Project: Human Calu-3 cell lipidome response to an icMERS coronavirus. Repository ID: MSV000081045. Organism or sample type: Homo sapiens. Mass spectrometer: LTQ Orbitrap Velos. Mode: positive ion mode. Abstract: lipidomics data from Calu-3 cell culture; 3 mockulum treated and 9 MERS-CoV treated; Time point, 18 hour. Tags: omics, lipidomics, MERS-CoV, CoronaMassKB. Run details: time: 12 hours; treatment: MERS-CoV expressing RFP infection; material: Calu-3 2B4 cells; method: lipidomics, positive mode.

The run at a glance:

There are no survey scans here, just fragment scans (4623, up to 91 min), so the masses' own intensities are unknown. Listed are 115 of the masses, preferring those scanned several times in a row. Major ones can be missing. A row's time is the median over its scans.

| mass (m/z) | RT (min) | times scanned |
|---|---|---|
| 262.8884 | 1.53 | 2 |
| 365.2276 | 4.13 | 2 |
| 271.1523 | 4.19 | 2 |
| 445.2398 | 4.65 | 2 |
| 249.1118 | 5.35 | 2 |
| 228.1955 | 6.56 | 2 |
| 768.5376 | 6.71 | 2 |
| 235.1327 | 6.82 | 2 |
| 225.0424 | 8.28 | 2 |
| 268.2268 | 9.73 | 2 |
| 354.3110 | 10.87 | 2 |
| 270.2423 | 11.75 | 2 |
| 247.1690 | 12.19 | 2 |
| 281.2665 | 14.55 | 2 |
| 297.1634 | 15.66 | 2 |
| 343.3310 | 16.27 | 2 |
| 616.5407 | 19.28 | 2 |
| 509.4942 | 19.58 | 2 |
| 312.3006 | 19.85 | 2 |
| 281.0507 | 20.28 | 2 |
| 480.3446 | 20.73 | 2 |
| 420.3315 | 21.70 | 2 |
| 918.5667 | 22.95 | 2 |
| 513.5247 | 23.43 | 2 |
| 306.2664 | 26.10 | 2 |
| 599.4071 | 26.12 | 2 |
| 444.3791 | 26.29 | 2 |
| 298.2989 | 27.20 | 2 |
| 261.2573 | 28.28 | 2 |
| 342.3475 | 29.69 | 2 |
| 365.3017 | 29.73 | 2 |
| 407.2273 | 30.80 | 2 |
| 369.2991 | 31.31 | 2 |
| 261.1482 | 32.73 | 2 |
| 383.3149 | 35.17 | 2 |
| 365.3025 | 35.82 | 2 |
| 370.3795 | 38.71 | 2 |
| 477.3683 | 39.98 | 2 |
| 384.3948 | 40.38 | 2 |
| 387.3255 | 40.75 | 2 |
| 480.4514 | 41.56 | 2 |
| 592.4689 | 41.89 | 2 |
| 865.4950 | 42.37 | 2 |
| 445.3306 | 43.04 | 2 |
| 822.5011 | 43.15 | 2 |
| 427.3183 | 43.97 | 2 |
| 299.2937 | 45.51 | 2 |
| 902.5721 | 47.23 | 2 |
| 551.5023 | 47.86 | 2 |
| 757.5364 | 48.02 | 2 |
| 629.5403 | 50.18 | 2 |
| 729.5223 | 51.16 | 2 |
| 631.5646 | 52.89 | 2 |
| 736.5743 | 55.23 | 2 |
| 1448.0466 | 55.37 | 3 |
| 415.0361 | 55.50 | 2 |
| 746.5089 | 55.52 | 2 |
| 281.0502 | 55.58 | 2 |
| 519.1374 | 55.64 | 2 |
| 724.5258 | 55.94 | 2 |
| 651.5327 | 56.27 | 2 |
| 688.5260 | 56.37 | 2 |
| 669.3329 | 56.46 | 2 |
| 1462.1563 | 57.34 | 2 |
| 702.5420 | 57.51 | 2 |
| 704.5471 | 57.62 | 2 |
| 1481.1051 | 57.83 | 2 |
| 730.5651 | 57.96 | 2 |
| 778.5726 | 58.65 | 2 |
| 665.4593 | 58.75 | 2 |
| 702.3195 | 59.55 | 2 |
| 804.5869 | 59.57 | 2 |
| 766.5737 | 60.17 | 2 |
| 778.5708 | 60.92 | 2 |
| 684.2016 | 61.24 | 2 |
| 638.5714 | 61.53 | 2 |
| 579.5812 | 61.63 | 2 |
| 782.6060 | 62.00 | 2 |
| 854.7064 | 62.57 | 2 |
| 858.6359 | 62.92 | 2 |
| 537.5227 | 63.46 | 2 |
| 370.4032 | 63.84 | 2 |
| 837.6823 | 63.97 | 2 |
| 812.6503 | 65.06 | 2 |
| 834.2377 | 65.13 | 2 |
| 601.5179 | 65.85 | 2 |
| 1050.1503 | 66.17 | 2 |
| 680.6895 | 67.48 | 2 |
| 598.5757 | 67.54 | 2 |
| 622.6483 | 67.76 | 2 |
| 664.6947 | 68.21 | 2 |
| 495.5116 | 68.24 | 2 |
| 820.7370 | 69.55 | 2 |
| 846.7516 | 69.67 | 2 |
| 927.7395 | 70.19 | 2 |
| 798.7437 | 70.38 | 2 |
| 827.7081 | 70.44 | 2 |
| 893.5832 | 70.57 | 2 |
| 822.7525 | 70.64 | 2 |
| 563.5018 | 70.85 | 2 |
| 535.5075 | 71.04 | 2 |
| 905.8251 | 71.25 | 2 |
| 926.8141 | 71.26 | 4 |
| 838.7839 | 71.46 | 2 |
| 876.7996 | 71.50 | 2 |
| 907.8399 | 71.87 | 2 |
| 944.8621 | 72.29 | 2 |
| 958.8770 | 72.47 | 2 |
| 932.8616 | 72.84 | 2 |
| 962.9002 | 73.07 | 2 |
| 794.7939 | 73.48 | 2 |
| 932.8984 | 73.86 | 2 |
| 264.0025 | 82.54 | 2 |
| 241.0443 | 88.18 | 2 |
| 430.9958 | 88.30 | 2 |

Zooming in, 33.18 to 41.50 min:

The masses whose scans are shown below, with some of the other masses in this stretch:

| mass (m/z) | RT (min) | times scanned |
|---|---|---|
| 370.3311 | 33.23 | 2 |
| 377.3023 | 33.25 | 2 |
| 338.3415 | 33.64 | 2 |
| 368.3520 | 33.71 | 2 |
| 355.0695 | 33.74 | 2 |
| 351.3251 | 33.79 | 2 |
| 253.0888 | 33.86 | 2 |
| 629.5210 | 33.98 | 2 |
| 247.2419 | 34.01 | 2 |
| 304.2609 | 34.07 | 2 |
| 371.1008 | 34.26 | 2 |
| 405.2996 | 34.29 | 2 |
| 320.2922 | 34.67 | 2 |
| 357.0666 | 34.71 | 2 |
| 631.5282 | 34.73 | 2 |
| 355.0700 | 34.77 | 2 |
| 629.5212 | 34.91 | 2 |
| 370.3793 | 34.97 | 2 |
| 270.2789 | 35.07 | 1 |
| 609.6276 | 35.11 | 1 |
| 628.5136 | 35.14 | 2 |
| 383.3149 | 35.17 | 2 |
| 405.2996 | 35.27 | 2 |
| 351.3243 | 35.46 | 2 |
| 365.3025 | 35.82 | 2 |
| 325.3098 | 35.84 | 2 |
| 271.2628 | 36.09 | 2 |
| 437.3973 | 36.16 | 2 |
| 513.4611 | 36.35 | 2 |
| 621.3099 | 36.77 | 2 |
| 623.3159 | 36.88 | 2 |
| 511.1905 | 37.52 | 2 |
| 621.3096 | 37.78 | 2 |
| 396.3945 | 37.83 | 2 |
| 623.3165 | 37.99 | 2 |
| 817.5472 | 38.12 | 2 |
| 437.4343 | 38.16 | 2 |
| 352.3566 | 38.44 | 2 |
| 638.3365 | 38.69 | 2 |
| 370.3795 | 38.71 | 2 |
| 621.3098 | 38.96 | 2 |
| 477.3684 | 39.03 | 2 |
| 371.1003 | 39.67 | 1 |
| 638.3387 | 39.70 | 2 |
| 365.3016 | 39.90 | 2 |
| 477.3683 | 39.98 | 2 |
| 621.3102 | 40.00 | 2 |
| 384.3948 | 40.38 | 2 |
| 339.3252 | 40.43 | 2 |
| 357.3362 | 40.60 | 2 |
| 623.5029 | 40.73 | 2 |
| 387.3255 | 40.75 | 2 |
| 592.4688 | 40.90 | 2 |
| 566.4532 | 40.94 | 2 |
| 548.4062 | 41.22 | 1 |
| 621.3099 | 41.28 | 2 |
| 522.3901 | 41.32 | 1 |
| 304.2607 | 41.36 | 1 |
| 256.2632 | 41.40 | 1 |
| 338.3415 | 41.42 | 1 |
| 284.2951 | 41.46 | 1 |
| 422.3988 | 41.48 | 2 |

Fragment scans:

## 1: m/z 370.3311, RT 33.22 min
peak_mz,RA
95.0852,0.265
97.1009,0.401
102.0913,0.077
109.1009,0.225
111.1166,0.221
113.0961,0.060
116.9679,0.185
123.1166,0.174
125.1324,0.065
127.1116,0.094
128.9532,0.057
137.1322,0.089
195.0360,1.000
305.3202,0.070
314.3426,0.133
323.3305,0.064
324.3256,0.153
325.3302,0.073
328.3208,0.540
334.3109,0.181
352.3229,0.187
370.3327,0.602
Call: C22H44NO3+; most likely C22H43NO3 as [M+H]+. No structure assigned. Estimated probability 0.90.
Assigned peaks: 370.3327 = precursor; 334.3109 = C22H40NO+ loss of 2 H2O; 328.3208 = C20H42NO2+ loss of C2H2O; 324.3256 = C21H42NO+ loss of CH2O2; 314.3426 = C20H44NO+ loss of C2O2; 137.1322 = C10H17+; 127.1116 = C8H15O+; 125.1324 = C9H17+; 123.1166 = C9H15+; 113.0961 = C7H13O+; 111.1166 = C8H15+; 109.1009 = C8H13+; 102.0913 = C5H12NO+; 97.1009 = C7H13+; 95.0852 = C7H11+
Ranked candidates for C22H43NO3 [M+H]+: 2-acetamidoicosanoic acid, CCCCCCCCCCCCCCCCCCC(NC(C)=O)C(=O)O (19%); other (81%)

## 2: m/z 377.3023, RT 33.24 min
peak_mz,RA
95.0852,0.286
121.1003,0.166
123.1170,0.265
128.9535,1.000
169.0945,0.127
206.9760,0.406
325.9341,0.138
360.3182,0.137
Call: Best ion formula, uncertain: C20H37N6O+. A better scan would help confirm this.

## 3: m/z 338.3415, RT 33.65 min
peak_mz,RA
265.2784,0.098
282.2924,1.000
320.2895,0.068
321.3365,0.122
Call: Best ion formula, uncertain: C22H44NO+. Estimated probability 0.71.

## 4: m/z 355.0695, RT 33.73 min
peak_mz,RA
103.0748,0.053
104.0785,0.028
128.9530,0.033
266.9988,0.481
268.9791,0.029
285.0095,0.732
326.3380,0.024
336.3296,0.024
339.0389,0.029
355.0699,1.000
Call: Likely siloxane background ion. Estimated probability 0.95.

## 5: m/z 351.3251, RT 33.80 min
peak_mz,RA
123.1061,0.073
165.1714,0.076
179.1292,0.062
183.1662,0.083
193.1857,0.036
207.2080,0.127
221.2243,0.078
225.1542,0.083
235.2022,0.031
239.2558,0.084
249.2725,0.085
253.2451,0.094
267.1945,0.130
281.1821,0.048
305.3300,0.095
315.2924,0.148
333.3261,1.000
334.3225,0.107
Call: Best ion formula, uncertain: C23H43O2+. A better scan would help confirm this. Much of the strong signal is not assigned to this ion.

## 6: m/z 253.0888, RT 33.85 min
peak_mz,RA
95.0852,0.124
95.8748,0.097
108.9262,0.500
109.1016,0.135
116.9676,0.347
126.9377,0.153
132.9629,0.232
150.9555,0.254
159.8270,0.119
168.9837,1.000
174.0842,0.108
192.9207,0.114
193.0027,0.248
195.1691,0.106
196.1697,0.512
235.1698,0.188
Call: Low-mass fragments fit 109.1016 C8H13+, 95.0852 C7H11+. No confident formula. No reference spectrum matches.

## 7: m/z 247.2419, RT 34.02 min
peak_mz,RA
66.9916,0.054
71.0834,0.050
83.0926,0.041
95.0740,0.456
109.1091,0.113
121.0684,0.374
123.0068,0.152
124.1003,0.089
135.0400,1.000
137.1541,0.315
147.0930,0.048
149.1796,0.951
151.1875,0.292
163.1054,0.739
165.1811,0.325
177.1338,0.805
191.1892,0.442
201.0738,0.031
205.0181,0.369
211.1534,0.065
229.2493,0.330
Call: Ion formula C18H31+; adduct and structure open. A better scan would help confirm this. Much of the strong signal is not assigned to this ion.

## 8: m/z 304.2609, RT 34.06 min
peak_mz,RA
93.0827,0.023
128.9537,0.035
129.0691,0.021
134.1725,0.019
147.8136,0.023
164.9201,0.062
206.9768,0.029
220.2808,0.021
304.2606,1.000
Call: Ion formula C18H35NNaO+; adduct and structure open. This ion alone may not settle the call.

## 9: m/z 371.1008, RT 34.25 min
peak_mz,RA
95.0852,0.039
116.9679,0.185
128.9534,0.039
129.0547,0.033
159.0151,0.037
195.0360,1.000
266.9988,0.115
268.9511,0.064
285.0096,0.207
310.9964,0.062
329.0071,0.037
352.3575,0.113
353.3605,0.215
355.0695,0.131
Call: Likely siloxane background ion. A better scan would help confirm this. Estimated probability 0.93.

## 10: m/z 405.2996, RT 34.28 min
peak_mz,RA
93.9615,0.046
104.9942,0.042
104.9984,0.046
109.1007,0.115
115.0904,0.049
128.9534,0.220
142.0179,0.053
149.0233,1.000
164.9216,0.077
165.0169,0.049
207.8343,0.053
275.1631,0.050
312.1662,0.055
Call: Best ion formula, uncertain: C25H41O4+. A better scan would help confirm this. Estimated probability 0.79.
Assigned peaks: 275.1631 = C17H23O3+ loss of C8H18O; 149.0233 = C8H5O3+; 109.1007 = C8H13+

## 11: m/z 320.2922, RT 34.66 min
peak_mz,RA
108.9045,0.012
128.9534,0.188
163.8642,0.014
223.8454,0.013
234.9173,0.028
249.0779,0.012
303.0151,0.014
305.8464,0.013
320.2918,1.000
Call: Ion formula C19H39NNaO+; adduct and structure open. This ion alone may not settle the call.

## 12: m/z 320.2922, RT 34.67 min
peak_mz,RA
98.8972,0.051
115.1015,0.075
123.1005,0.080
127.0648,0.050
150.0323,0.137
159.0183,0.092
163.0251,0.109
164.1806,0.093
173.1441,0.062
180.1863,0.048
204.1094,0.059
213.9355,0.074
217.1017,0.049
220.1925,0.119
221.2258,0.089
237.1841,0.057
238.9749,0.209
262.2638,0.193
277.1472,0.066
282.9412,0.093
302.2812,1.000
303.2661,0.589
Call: Ion formula C19H39NNaO+; adduct and structure open. This ion alone may not settle the call. Estimated probability 0.91.
Assigned peaks: 303.2661 = C19H36NaO+ loss of NH3; 302.2812 = C19H37NNa+ loss of H2O; 221.2258 = C16H29+

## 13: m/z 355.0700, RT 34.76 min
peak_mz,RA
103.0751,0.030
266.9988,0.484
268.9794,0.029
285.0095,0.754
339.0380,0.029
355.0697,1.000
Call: Likely siloxane background ion. Estimated probability 0.95.

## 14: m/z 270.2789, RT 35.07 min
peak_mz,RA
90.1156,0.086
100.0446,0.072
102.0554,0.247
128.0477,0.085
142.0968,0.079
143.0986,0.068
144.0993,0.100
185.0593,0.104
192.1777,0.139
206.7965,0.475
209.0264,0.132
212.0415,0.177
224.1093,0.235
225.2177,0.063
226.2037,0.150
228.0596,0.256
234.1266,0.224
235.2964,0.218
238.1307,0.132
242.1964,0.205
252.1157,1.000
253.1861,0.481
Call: Best ion formula, uncertain: C17H36NO+. A better scan would help confirm this. Much of the strong signal is not assigned to this ion.

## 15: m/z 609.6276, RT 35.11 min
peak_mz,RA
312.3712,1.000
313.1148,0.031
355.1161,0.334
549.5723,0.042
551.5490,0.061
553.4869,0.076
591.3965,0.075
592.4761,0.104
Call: Likely siloxane background ion. A better scan would help confirm this. Estimated probability 0.93.

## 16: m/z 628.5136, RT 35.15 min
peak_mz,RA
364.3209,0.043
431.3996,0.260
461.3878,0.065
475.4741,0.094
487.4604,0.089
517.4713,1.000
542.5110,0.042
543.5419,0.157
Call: Likely inorganic or metal-containing ion. A better scan would help confirm this. Estimated probability 0.78.

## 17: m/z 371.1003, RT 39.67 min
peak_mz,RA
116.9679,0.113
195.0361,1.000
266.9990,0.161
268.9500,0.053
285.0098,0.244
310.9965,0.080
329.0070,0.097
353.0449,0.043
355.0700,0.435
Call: Likely siloxane background ion. Estimated probability 0.95.

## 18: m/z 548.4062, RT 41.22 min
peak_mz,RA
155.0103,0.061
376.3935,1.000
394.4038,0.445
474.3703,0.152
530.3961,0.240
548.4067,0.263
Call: Level 4: C29H58NO6P | [M+H]+.
Assigned peaks: 548.4067 = precursor; 530.3961 = C29H57NO5P+ loss of H2O; 474.3703 = C26H53NO4P+ loss of C3H6O2; 394.4038 = C26H52NO+ loss of C3H7O5P; 376.3935 = C26H50N+ loss of C3H9O6P; 155.0103 = C3H8O5P+

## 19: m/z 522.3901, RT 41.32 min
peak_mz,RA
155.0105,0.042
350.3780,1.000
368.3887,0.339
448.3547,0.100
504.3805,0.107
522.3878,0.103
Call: A weak lead: LPE O-22:1, C27H56NO6P, [M+H]+. Estimated probability 0.91.
Assigned peaks: 522.3878 = precursor; 504.3805 = C27H55NO5P+ loss of H2O; 448.3547 = C24H51NO4P+ loss of C3H6O2; 368.3887 = C24H50NO+ loss of C3H7O5P; 350.3780 = C24H48N+ loss of C3H9O6P; 155.0105 = C3H8O5P+

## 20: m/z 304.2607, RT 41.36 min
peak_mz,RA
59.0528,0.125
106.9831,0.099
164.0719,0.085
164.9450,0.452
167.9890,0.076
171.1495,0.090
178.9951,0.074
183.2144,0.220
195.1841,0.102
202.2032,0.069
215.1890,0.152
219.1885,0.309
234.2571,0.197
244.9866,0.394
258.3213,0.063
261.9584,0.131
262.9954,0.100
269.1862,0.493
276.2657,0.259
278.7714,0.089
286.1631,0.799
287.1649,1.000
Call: Best ion formula, uncertain: C18H35NNaO+. This ion alone may not settle the call. Much of the strong signal is not assigned to this ion.

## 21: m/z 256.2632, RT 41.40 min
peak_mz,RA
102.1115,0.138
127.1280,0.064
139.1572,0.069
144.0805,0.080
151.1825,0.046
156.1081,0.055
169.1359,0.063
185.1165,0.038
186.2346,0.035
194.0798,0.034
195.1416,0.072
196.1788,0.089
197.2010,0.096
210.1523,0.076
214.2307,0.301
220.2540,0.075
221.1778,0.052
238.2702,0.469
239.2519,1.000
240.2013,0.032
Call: Best ion formula, uncertain: C16H34NO+. A better scan would help confirm this. Much of the strong signal is not assigned to this ion.

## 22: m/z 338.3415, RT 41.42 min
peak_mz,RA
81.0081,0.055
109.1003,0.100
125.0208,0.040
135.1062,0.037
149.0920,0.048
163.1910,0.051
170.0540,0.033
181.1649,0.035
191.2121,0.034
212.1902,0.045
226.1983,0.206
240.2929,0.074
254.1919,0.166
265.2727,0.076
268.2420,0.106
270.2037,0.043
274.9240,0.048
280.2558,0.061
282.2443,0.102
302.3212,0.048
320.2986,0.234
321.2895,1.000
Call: Best ion formula, uncertain: C22H44NO+. A better scan would help confirm this. Much of the strong signal is not assigned to this ion.

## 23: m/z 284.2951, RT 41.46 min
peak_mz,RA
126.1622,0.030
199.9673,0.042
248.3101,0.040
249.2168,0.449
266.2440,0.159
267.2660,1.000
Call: Best ion formula, uncertain: C18H38NO+. A better scan would help confirm this.

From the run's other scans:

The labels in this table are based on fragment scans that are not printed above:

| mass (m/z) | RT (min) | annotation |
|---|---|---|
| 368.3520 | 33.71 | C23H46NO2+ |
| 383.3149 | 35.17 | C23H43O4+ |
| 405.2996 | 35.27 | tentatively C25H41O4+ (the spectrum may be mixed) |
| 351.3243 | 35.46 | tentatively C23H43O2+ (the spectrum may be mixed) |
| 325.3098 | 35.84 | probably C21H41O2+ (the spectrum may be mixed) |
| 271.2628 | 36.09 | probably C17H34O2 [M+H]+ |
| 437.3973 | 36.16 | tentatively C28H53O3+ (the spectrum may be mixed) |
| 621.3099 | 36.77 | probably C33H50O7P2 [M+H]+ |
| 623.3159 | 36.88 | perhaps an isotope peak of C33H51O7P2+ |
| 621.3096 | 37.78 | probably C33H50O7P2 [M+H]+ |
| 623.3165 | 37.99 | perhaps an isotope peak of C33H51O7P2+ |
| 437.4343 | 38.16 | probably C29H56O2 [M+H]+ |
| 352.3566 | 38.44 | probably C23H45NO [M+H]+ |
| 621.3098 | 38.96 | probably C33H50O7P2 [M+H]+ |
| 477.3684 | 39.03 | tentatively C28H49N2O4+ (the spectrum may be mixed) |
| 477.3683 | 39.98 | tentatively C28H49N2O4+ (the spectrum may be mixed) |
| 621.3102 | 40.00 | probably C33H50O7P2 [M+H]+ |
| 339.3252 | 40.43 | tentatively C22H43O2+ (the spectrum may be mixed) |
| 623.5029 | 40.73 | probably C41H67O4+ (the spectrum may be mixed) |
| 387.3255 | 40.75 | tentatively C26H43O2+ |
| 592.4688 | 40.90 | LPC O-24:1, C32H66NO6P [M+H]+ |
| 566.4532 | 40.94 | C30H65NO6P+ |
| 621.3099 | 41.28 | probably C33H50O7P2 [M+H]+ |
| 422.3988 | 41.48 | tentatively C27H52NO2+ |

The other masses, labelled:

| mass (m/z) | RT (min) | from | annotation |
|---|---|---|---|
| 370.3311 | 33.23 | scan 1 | probably C22H43NO3 [M+H]+ |
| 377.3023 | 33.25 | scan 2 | tentatively C20H37N6O+ |
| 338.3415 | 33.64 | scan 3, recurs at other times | tentatively C22H44NO+ (perhaps background, or a peak's tail) |
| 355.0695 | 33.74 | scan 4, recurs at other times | probably a siloxane background ion (perhaps background, or a peak's tail) |
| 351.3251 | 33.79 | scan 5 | tentatively C23H43O2+ (the spectrum may be mixed) |
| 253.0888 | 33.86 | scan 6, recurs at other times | not assigned (perhaps background, or a peak's tail) |
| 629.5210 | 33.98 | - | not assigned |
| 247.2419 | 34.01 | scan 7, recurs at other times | probably C18H31+ (the spectrum may be mixed) (perhaps background, or a peak's tail) |
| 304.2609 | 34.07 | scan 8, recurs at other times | probably C18H35NNaO+ (perhaps background, or a peak's tail) |
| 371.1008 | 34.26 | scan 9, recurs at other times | probably a siloxane background ion (perhaps background, or a peak's tail) |
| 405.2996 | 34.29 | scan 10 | tentatively C25H41O4+ |
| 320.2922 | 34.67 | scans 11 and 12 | probably C19H39NNaO+ |
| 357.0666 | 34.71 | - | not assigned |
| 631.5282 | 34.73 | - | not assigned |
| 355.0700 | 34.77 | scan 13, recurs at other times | probably a siloxane background ion (perhaps background, or a peak's tail) |
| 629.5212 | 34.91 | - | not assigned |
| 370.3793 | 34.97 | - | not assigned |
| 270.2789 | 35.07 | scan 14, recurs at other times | tentatively C17H36NO+ (the spectrum may be mixed) (perhaps background, or a peak's tail) |
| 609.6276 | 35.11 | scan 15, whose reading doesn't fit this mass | not assigned |
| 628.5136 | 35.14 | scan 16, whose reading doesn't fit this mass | not assigned |
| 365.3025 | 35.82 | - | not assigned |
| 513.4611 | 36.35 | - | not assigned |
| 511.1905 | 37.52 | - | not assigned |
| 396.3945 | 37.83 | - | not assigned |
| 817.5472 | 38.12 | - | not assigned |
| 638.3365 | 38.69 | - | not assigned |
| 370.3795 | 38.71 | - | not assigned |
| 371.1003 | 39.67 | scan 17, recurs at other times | probably a siloxane background ion (perhaps background, or a peak's tail) |
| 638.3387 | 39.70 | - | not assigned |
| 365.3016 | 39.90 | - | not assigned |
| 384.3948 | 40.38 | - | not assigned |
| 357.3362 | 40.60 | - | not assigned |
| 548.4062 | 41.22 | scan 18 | probably C29H58NO6P [M+H]+ |
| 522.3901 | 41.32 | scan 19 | tentatively LPE O-22:1, C27H56NO6P [M+H]+ |
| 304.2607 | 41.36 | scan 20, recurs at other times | tentatively C18H35NNaO+ (the spectrum may be mixed) (perhaps background, or a peak's tail) |
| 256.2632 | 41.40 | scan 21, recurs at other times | tentatively C16H34NO+ (the spectrum may be mixed) (perhaps background, or a peak's tail) |
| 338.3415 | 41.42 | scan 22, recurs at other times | tentatively C22H44NO+ (the spectrum may be mixed) (perhaps background, or a peak's tail) |
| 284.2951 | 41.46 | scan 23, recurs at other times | tentatively C18H38NO+ (perhaps background, or a peak's tail) |